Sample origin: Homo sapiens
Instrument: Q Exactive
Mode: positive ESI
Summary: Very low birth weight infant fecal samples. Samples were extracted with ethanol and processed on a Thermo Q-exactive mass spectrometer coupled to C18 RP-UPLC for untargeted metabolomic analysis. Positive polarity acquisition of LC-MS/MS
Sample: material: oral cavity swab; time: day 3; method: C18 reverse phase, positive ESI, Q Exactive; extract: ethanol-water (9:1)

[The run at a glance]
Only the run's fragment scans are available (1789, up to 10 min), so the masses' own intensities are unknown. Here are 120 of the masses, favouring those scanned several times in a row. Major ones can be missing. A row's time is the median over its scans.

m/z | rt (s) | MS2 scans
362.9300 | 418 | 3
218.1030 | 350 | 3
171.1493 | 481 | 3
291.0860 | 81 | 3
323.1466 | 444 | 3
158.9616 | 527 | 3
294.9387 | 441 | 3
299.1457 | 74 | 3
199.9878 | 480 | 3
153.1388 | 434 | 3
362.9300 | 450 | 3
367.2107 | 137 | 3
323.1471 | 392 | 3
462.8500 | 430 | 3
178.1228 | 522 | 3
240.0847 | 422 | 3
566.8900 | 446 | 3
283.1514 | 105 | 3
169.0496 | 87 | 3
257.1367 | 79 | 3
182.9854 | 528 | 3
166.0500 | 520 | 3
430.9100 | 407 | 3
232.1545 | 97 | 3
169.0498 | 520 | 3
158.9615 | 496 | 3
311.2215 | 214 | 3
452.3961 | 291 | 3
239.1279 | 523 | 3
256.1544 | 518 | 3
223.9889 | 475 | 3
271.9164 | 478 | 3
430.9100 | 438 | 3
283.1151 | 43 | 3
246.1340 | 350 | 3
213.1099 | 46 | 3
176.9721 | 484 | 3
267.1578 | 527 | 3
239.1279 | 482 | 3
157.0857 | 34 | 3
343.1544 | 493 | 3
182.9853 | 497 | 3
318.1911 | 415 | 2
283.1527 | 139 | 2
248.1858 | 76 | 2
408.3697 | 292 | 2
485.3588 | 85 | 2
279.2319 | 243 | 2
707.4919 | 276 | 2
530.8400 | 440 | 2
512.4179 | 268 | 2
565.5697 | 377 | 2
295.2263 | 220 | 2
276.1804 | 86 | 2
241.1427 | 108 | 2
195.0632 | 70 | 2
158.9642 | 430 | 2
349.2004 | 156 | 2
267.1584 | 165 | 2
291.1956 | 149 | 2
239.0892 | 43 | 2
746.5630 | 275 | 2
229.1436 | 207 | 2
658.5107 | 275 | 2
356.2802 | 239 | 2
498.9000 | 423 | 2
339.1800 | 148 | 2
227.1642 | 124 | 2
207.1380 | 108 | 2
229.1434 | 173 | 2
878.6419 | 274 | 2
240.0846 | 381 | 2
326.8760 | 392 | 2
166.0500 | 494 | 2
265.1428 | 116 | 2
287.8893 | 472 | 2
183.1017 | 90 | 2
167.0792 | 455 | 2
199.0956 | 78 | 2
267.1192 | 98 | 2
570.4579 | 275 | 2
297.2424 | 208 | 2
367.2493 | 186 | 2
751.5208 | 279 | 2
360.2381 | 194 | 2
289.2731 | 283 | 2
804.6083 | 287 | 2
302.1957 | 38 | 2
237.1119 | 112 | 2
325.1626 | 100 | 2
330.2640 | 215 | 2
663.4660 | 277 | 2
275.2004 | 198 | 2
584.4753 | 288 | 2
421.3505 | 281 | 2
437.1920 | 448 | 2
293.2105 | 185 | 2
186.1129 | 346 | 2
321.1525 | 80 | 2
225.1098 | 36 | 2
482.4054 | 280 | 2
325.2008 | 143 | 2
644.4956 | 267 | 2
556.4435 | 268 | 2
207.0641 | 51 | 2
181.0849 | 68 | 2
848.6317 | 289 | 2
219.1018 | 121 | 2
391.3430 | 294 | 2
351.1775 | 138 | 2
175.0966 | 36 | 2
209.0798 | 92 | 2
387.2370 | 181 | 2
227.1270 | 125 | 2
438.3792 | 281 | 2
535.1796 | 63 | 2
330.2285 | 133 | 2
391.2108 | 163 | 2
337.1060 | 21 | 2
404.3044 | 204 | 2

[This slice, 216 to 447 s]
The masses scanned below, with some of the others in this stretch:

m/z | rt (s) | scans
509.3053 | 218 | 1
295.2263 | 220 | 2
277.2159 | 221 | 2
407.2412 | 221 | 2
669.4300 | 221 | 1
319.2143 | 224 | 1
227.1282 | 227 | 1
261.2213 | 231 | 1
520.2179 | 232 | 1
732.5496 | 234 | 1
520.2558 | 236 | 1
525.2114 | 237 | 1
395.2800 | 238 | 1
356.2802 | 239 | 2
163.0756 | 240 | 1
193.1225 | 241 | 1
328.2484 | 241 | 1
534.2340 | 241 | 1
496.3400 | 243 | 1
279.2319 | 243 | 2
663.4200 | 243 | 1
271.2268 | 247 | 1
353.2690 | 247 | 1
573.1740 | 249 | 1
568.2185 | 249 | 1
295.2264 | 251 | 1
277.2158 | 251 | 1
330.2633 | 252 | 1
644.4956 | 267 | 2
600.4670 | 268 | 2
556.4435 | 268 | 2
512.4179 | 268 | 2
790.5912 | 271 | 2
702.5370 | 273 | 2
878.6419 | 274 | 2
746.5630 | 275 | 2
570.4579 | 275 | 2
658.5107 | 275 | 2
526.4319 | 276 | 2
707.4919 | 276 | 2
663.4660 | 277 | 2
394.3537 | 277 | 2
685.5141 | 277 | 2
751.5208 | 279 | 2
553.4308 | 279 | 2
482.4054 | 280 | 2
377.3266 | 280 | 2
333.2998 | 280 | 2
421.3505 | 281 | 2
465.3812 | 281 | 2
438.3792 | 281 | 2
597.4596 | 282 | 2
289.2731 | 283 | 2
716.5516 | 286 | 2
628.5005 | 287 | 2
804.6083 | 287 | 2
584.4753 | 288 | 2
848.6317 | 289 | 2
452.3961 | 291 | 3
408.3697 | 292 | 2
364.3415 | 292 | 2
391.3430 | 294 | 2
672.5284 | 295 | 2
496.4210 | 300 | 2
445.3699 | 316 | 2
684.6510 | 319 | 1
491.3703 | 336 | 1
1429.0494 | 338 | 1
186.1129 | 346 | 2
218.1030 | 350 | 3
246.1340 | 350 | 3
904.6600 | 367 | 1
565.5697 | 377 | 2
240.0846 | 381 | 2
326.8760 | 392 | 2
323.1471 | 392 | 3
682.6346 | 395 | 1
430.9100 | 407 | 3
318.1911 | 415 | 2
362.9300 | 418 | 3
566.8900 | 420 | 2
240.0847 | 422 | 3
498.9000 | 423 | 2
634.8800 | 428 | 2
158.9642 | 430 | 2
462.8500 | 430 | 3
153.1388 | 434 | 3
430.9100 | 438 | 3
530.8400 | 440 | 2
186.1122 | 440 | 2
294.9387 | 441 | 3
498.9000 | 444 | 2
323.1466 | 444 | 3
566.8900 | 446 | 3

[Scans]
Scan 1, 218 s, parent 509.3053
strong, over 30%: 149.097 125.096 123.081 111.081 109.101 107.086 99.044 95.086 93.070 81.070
Ranked ion formulas (unconfirmed): C35H41O3+, score 0.56. The first would be C35H40O3 as [M+H]+. Assuming C35H41O3+: fragments: 149.097 C10H13O+, 125.096 C8H13O+, 111.081 C7H11O+, 109.101 C8H13+, 107.086 C8H11+, 99.044 C5H7O2+, 95.086 C7H11+, 93.070 C7H9+, 81.070 C6H9+.

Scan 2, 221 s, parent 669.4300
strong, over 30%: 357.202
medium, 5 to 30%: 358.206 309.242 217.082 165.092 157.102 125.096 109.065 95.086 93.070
Small ions: 157.102 C12H13+, 95.086 C7H11+, 93.070 C7H9+.

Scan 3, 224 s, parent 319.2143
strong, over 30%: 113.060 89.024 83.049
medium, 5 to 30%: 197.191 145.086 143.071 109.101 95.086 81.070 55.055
Small ions: 109.101 C8H13+, 95.086 C7H11+, 89.024 C3H5O3+, 83.049 C5H7O+, 81.070 C6H9+, 55.055 C4H7+.

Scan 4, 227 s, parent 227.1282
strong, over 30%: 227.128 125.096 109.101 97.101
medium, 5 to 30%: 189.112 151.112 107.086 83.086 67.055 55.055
Likely formula C12H18O4 ([M+H]+, ion C12H19O4+).
Annotated peaks: 227.128: precursor; 189.112: C9H17O4+ loss of C3H2; 151.112: C10H15O+ loss of C2H4O3; 125.096: C8H13O+ loss of C4H6O3; 109.101: C8H13+ loss of C4H6O4; 107.086: C8H11+ loss of C4H8O4; 97.101: C7H13+ loss of C5H6O4; 83.086: C6H11+ loss of C6H8O4; 67.055: C5H7+ loss of C7H12O4; 55.055: C4H7+ loss of C8H12O4

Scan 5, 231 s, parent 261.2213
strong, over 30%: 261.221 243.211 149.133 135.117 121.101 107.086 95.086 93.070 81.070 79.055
Composition C18H29O+; not identified further.
Annotated peaks: 261.221: precursor; 243.211: C18H27+ loss of H2O; 149.133: C11H17+ loss of C7H12O; 135.117: C10H15+ loss of C8H14O; 121.101: C9H13+ loss of C9H16O; 107.086: C8H11+ loss of C10H18O; 95.086: C7H11+ loss of C11H18O; 93.070: C7H9+ loss of C11H20O; 81.070: C6H9+ loss of C12H20O; 79.055: C6H7+ loss of C12H22O

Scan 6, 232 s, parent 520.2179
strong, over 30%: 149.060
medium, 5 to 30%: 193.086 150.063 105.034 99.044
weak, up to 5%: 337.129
Likely formula C26H30O10 ([M+NH4]+, ion C26H34NO10+). Likely class: Benzene and substituted derivatives.
Ranked candidates for C26H30O10 [M+NH4]+: O=C(CCC(=O)OCCOCCOC(=O)c1ccccc1)OCCOCCOC(=O)c1ccccc1 (in silico), p=0.23; other, p=0.77
Annotated peaks: 193.086: C11H13O3+; 149.060: C9H9O2+; 105.034: C7H5O+; 99.044: C5H7O2+

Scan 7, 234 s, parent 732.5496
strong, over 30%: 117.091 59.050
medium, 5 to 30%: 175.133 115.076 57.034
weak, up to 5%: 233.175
[M+NH4]+ of C36H74O13: PPG (12), CC(O)COC(C)COC(C)COC(C)COC(C)COC(C)COC(C)COC(C)COC(C)COC(C)COC(C)COC(C)CO. Likely class: Organooxygen compounds.
Ranked candidates for C36H74O13 [M+NH4]+: PPG (12), CC(O)COC(C)COC(C)COC(C)COC(C)COC(C)COC(C)COC(C)COC(C)COC(C)COC(C)COC(C)CO, p=0.95; other, p=0.05
Annotated peaks: 175.133: C9H19O3+; 117.091: C6H13O2+; 115.076: C6H11O2+; 59.050: C3H7O+; 57.034: C3H5O+

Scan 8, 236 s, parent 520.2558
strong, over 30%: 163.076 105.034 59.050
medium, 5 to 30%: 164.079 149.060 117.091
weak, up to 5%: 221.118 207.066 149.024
Likely formula C27H34O9 ([M+NH4]+, ion C27H38NO9+).
Annotated peaks: 163.076: C10H11O2+; 149.060: C9H9O2+; 149.024: C8H5O3+; 117.091: C6H13O2+; 105.034: C7H5O+; 59.050: C3H7O+

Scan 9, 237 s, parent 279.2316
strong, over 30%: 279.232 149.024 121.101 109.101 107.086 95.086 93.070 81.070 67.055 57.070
Composition C18H31O2+; not identified further. Likely class: Fatty Acyls.
Annotated peaks: 279.232: precursor; 121.101: C9H13+ loss of C9H18O2; 109.101: C8H13+ loss of C10H18O2; 107.086: C8H11+ loss of C10H20O2; 95.086: C7H11+ loss of C11H20O2; 93.070: C7H9+ loss of C11H22O2; 81.070: C6H9+ loss of C12H22O2; 67.055: C5H7+; 57.070: C4H9+

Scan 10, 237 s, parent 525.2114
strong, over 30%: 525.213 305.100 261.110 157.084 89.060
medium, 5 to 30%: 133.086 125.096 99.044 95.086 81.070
Comes out with scan 8, and the two masses fit one molecule, C27H34O9, as [M+NH4]+ there and [M+Na]+ here. That would make the ion C27H34NaO9+.
Annotated peaks: 525.213: precursor; 305.100: C14H18NaO6+; 261.110: C13H18NaO4+; 157.084: C6H14NaO3+; 133.086: C6H13O3+; 125.096: C8H13O+; 99.044: C5H7O2+; 95.086: C7H11+; 89.060: C4H9O2+; 81.070: C6H9+

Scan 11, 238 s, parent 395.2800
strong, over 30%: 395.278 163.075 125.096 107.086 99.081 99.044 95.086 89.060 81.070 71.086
Best ion formula, uncertain: C23H39O5+.
Annotated peaks: 395.278: precursor; 163.075: C10H11O2+; 125.096: C8H13O+; 107.086: C8H11+; 99.081: C6H11O+; 99.044: C5H7O2+; 95.086: C7H11+; 81.070: C6H9+; 71.086: C5H11+

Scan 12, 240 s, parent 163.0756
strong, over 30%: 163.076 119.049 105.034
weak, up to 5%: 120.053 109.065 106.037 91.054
Composition C10H11O2+; not identified further. Possibly formed in the source.
Annotated peaks: 163.076: precursor; 119.049: C8H7O+ loss of C2H4O; 105.034: C7H5O+ loss of C3H6O

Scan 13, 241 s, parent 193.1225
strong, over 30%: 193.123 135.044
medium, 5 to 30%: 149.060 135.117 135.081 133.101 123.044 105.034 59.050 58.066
Likely formula C12H16O2 ([M+H]+, ion C12H17O2+).
Annotated peaks: 193.123: precursor; 149.060: C9H9O2+ loss of C3H8; 135.117: C10H15+ loss of C2H2O2; 135.081: C9H11O+ loss of C3H6O; 135.044: C8H7O2+ loss of C4H10; 133.101: C10H13+ loss of C2H4O2; 123.044: C7H7O2+ loss of C5H10; 105.034: C7H5O+ loss of C5H12O; 59.050: C3H7O+ loss of C9H10O

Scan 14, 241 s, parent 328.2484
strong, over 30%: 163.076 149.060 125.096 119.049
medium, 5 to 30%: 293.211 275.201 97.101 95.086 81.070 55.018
Composition C18H34NO4+; not identified further.
Annotated peaks: 293.211: C18H29O3+ loss of H2O + NH3; 275.201: C18H27O2+ loss of 2 H2O + NH3; 163.076: C10H11O2+; 149.060: C9H9O2+; 125.096: C8H13O+; 119.049: C8H7O+; 97.101: C7H13+; 95.086: C7H11+; 81.070: C6H9+; 55.018: C3H3O+

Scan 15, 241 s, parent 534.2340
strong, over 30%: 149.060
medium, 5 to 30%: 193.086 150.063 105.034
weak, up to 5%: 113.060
Likely formula C27H32O10 ([M+NH4]+, ion C27H36NO10+). Likely class: Benzene and substituted derivatives.
Ranked candidates for C27H32O10 [M+NH4]+: O=C(CCCC(=O)OCCOCCOC(=O)c1ccccc1)OCCOCCOC(=O)c1ccccc1 (in silico), p=0.20; other, p=0.80
Annotated peaks: 193.086: C11H13O3+; 149.060: C9H9O2+; 113.060: C6H9O2+; 105.034: C7H5O+

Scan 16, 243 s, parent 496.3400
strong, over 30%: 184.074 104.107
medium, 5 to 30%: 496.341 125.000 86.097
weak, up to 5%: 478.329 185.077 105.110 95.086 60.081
Fragments are those of a lysophosphatidylcholine. Mass fits LPC 16:0, C24H50NO7P, as [M+H]+.
Annotated peaks: 496.341: precursor; 478.329: C24H49NO6P+ loss of H2O; 184.074: C5H15NO4P+; 125.000: C2H6O4P+; 104.107: C5H14NO+; 86.097: C5H12N+; 60.081: C3H10N+

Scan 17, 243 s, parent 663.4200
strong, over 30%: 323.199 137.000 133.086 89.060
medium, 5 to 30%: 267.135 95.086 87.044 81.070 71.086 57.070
Small ions: 133.086 C6H13O3+, 95.086 C7H11+, 89.060 C4H9O2+, 87.044 C4H7O2+, 81.070 C6H9+, 71.086 C5H11+, 57.070 C4H9+.

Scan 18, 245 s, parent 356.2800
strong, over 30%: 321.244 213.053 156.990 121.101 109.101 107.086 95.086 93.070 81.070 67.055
Likely formula C20H34O4 ([M+NH4]+, ion C20H38NO4+).
Annotated peaks: 321.244: C20H33O3+ loss of H2O + NH3; 121.101: C9H13+; 109.101: C8H13+; 107.086: C8H11+; 95.086: C7H11+; 93.070: C7H9+; 81.070: C6H9+; 67.055: C5H7+

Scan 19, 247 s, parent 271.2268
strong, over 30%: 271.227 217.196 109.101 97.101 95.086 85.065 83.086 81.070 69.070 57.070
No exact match. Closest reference: FA 18:2;O ([M+H]+ 297.2424), shifted by -26.0157 (-C2H2). Formula C16H30O3, [M+H]+. Probably C2H2 fewer; the site is not known. The link is tentative.
Annotated peaks: 271.227: precursor; 217.196: C16H25+ loss of 3 H2O; 109.101: C8H13+ loss of C8H18O3; 97.101: C7H13+ loss of C9H18O3; 95.086: C7H11+ loss of C9H20O3; 85.065: C5H9O+ loss of C11H22O2; 83.086: C6H11+ loss of C10H20O3; 81.070: C6H9+ loss of C10H22O3; 69.070: C5H9+; 57.070: C4H9+

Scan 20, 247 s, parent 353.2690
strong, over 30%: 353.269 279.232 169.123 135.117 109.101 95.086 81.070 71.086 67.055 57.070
Composition C21H37O4+; not identified further.
Annotated peaks: 353.269: precursor; 279.232: C18H31O2+ loss of C3H6O2; 169.123: C10H17O2+ loss of C11H20O2; 135.117: C10H15+; 109.101: C8H13+; 95.086: C7H11+; 81.070: C6H9+; 71.086: C5H11+; 67.055: C5H7+; 57.070: C4H9+

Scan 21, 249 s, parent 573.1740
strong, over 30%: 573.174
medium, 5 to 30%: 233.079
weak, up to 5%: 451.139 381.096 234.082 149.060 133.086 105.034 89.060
Likely formula C30H30O10 ([M+Na]+, ion C30H30NaO10+). Likely class: Benzene and substituted derivatives.
Ranked candidates for C30H30O10 [M+Na]+: O=C(OCCOCCOC(=O)c1ccccc1C(=O)OCCOCCOC(=O)c1ccccc1)c1ccccc1 (in silico), p=0.21; other, p=0.79
Annotated peaks: 573.174: precursor; 233.079: C11H14NaO4+; 149.060: C9H9O2+; 133.086: C6H13O3+; 105.034: C7H5O+; 89.060: C4H9O2+

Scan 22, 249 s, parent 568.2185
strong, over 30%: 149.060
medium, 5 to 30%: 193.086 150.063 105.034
Comes out with scan 21, and the two masses fit one molecule, C30H30O10, as [M+Na]+ there and [M+NH4]+ here. So this ion is probably C30H34NO10+.
Ranked candidates for C30H30O10 [M+NH4]+: O=C(OCCOCCOC(=O)c1ccccc1C(=O)OCCOCCOC(=O)c1ccccc1)c1ccccc1 (in silico), p=0.19; other, p=0.81
Annotated peaks: 193.086: C11H13O3+; 149.060: C9H9O2+; 105.034: C7H5O+

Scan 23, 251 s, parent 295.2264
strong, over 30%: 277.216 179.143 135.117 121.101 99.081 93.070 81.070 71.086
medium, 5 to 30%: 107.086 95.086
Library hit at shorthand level: FA 18:3;O | C18H30O3 | [M+H]+. Only the carbons, unsaturation and extra oxygens of the chain are known. Compound class: fatty acid.
Annotated peaks: 277.216: C18H29O2+ loss of H2O; 179.143: C12H19O+ loss of C6H12O2; 135.117: C10H15+ loss of C8H16O3; 121.101: C9H13+ loss of C9H18O3; 107.086: C8H11+ loss of C10H20O3; 99.081: C6H11O+ loss of C12H20O2; 95.086: C7H11+; 93.070: C7H9+; 81.070: C6H9+; 71.086: C5H11+

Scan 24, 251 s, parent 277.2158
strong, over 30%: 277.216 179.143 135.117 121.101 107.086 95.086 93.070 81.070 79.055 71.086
Elutes with scan 23, and the two masses fit one molecule, C18H30O3, as [M+H]+ there and [M+H-H2O]+ here. So this ion is probably C18H29O2+.
Annotated peaks: 277.216: precursor; 179.143: C12H19O+ loss of C6H10O; 135.117: C10H15+ loss of C8H14O2; 121.101: C9H13+ loss of C9H16O2; 107.086: C8H11+ loss of C10H18O2; 95.086: C7H11+ loss of C11H18O2; 93.070: C7H9+ loss of C11H20O2; 81.070: C6H9+ loss of C12H20O2; 79.055: C6H7+ loss of C12H22O2; 71.086: C5H11+

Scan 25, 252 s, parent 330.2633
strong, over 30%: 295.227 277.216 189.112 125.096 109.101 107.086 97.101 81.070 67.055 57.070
Likely formula C18H32O4 ([M+NH4]+, ion C18H36NO4+).
Annotated peaks: 295.227: C18H31O3+ loss of H2O + NH3; 277.216: C18H29O2+ loss of 2 H2O + NH3; 189.112: C9H17O4+ loss of C9H19N; 125.096: C8H13O+; 109.101: C8H13+; 107.086: C8H11+; 97.101: C7H13+; 81.070: C6H9+; 67.055: C5H7+; 57.070: C4H9+

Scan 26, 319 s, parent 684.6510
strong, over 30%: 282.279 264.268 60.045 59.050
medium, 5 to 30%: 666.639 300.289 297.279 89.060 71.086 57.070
Likely formula C42H85NO5 ([M+H]+, ion C42H86NO5+).
Annotated peaks: 666.639: C42H84NO4+ loss of H2O; 300.289: C18H38NO2+; 297.279: C19H37O2+; 282.279: C18H36NO+; 264.268: C18H34N+; 71.086: C5H11+; 60.045: C2H6NO+; 59.050: C3H7O+; 57.070: C4H9+

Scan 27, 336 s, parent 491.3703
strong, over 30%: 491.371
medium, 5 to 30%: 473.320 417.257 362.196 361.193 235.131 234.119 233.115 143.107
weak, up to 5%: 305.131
Composition C28H52NaO5+; not identified further. A better scan would help confirm this.

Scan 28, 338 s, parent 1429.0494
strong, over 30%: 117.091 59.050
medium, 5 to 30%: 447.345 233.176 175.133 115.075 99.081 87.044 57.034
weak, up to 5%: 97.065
Best ion formula, uncertain: C72H150NO25+.
Ranked candidates for C72H146O25 [M+NH4]+: CC(O)COC(C)COC(C)COC(C)COC(C)COC(C)COC(C)COC(C)COC(C)COC(C)COC(C)COC(C)COC(C)COC(C)COC(C)COC(C)COC(C)COC(C)COC(C)COC(C)COC(C)COC(C)COC(C)COC(C)CO, p=0.44; other, p=0.56
Annotated peaks: 447.345: C28H47O4+; 233.176: C12H25O4+; 175.133: C9H19O3+; 117.091: C6H13O2+; 115.075: C6H11O2+; 99.081: C6H11O+; 87.044: C4H7O2+; 59.050: C3H7O+; 57.034: C3H5O+

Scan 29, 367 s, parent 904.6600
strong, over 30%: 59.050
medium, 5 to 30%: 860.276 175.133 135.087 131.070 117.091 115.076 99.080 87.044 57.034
Small ions: 117.091 C6H13O2+, 115.076 C6H11O2+, 87.044 C4H7O2+, 59.050 C3H7O+, 57.034 C3H5O+.

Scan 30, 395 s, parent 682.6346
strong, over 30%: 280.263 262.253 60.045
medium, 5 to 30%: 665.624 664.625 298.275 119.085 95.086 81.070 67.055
Likely formula C42H83NO5 ([M+H]+, ion C42H84NO5+).
Annotated peaks: 664.625: C42H82NO4+ loss of H2O; 298.275: C18H36NO2+; 280.263: C18H34NO+; 262.253: C18H32N+; 119.085: C9H11+; 95.086: C7H11+; 81.070: C6H9+; 67.055: C5H7+; 60.045: C2H6NO+

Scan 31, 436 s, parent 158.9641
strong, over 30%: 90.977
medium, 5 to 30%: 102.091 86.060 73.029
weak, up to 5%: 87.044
Unassigned.

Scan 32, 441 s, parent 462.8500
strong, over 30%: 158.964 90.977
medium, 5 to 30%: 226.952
Likely salt cluster ion: C4H8O10Cl2Na6K+.

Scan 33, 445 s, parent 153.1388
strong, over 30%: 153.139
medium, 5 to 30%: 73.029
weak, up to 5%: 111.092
Best ion formula, uncertain: C9H17N2+. A better scan would help confirm this.

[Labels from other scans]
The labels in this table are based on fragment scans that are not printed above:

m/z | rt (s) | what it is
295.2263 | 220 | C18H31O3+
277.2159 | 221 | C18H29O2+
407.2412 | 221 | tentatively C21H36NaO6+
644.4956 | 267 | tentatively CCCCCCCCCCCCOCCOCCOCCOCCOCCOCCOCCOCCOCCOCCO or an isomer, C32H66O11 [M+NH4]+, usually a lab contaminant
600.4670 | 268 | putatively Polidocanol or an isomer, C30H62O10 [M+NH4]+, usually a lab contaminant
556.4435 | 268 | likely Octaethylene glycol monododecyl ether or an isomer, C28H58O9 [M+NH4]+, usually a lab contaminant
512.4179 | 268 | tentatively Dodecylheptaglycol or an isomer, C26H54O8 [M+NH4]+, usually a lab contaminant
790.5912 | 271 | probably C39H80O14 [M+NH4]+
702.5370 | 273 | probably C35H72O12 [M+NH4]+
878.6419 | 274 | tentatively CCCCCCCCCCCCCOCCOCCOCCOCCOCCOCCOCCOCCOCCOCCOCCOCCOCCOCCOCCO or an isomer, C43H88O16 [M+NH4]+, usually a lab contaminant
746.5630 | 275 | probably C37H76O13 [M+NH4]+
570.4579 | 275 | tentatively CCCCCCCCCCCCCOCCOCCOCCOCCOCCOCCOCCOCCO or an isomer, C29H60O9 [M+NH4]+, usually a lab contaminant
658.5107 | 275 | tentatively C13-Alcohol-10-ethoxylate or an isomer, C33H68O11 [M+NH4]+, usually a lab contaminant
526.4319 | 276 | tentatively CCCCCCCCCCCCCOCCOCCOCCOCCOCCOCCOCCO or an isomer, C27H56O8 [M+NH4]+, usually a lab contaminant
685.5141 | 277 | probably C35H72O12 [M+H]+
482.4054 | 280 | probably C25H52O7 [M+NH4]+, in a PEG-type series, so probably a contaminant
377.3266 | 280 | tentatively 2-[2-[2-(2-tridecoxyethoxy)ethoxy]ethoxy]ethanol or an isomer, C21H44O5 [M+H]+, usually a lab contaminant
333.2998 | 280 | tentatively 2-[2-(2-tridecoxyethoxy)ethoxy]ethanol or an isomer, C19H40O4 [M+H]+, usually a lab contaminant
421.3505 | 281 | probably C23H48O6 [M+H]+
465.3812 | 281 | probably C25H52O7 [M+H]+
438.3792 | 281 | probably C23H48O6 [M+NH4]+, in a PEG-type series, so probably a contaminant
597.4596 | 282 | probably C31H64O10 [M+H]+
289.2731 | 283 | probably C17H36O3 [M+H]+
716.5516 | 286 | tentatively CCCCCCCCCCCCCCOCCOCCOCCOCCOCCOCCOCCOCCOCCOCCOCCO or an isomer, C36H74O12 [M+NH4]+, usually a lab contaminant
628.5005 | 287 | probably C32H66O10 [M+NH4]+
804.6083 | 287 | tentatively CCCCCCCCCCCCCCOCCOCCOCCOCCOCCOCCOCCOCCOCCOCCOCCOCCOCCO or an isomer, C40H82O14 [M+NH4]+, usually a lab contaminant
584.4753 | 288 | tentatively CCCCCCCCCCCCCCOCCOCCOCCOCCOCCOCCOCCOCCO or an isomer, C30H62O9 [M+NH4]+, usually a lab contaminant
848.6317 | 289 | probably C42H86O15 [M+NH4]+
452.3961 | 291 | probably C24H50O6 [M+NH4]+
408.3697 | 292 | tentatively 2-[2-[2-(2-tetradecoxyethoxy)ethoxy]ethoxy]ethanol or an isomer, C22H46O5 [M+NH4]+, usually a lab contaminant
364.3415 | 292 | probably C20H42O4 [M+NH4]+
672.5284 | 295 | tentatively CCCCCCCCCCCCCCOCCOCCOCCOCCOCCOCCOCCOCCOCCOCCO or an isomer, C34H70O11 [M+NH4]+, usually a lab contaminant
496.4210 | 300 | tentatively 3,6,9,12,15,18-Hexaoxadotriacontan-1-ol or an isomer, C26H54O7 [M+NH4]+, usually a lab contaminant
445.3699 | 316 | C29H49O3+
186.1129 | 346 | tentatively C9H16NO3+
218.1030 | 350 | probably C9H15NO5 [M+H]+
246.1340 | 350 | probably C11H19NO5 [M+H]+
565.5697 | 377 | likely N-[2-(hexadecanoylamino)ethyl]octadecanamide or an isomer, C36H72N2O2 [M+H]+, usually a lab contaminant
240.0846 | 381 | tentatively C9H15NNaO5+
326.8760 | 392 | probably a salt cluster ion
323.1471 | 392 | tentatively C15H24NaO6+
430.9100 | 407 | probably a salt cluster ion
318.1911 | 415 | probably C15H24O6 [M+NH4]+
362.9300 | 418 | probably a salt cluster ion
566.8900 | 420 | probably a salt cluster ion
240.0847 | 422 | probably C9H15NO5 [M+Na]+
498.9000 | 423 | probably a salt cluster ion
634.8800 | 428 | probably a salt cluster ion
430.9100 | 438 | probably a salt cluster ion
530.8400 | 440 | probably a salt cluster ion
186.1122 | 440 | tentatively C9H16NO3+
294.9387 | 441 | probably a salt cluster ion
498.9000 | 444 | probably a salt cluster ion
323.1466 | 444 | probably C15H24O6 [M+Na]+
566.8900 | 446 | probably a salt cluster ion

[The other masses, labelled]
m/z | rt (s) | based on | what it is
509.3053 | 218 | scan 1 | not assigned
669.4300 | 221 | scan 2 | not assigned
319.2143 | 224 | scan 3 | not assigned
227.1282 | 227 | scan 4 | probably C12H18O4 [M+H]+
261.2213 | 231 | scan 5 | C18H29O+
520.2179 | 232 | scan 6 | probably C26H30O10 [M+NH4]+
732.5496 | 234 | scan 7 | PPG (12), C36H74O13 [M+NH4]+, usually a lab contaminant
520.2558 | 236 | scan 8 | probably C27H34O9 [M+NH4]+
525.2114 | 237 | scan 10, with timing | probably [M+Na]+ of the molecule that gives 520.2558 (C27H34O9)
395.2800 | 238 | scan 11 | tentatively C23H39O5+
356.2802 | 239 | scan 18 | probably C20H34O4 [M+NH4]+
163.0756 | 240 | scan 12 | C10H11O2+
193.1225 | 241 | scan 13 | probably C12H16O2 [M+H]+
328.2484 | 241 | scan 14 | C18H34NO4+
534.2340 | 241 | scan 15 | probably C27H32O10 [M+NH4]+
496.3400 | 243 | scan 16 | LPC 16:0, C24H50NO7P [M+H]+
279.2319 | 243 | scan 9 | C18H31O2+
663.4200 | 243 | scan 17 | not assigned
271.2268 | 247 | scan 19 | probably C16H30O3 [M+H]+
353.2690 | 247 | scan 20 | C21H37O4+
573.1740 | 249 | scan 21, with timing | probably [M+Na]+ of the molecule that gives 568.2185 (C30H30O10)
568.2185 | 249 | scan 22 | probably C30H30O10 [M+NH4]+
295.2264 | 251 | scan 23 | putatively FA 18:3;O, C18H30O3 [M+H]+
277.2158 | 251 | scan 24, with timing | probably [M+H-H2O]+ of the molecule that gives 295.2264 (putatively FA 18:3;O)
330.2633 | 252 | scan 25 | probably C18H32O4 [M+NH4]+
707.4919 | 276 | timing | probably [M+Na]+ of the molecule that gives 702.5370 (C35H72O12)
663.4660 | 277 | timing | probably [M+Na]+ of the molecule that gives 658.5107 (tentatively C13-Alcohol-10-ethoxylate or an isomer), usually a lab contaminant
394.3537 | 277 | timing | probably [M+NH4]+ of the molecule that gives 377.3266 (C21H44O5), usually a lab contaminant
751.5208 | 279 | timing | probably [M+Na]+ of the molecule that gives 746.5630 (C37H76O13)
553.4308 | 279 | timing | probably [M+H]+ of the molecule that gives 570.4579 (tentatively CCCCCCCCCCCCCOCCOCCOCCOCCOCCOCCOCCOCCO or an isomer), usually a lab contaminant
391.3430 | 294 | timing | probably [M+H]+ of the molecule that gives 408.3697 (C22H46O5), usually a lab contaminant
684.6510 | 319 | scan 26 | probably C42H85NO5 [M+H]+
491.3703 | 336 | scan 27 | probably C28H52NaO5+
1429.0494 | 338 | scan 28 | tentatively C72H150NO25+
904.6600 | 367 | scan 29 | not assigned
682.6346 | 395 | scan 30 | probably C42H83NO5 [M+H]+
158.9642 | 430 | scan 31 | not assigned
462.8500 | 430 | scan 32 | probably a salt cluster ion
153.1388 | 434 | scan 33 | tentatively C9H17N2+

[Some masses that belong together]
- At 236 s, 2 masses probably come from one molecule, C27H34O9: 520.2558 [M+NH4]+ and 525.2114 [M+Na]+.
- At 249 s, 2 masses probably come from one molecule, C30H30O10: 568.2185 [M+NH4]+ and 573.1740 [M+Na]+.
- At 251 s, 2 masses probably come from one molecule, putatively FA 18:3;O (C18H30O3): 295.2264 [M+H]+ and 277.2158 [M+H-H2O]+.
- At 273 s, 2 masses probably come from one molecule, C35H72O12: 702.5370 [M+NH4]+ and 707.4919 [M+Na]+.
- At 275 s, 2 masses probably come from one molecule, C37H76O13: 746.5630 [M+NH4]+ and 751.5208 [M+Na]+.
- At 275 s, 2 masses probably come from one molecule, tentatively CCCCCCCCCCCCCOCCOCCOCCOCCOCCOCCOCCOCCO or an isomer (C29H60O9), usually a lab contaminant: 570.4579 [M+NH4]+ and 553.4308 [M+H]+.
- At 275 s, 2 masses probably come from one molecule, tentatively C13-Alcohol-10-ethoxylate or an isomer (C33H68O11), usually a lab contaminant: 658.5107 [M+NH4]+ and 663.4660 [M+Na]+.
- At 280 s, 2 masses probably come from one molecule, tentatively 2-[2-[2-(2-tridecoxyethoxy)ethoxy]ethoxy]ethanol or an isomer (C21H44O5), usually a lab contaminant: 377.3266 [M+H]+ and 394.3537 [M+NH4]+.
- At 292 s, 2 masses probably come from one molecule, tentatively 2-[2-[2-(2-tetradecoxyethoxy)ethoxy]ethoxy]ethanol or an isomer (C22H46O5), usually a lab contaminant: 408.3697 [M+NH4]+ and 391.3430 [M+H]+.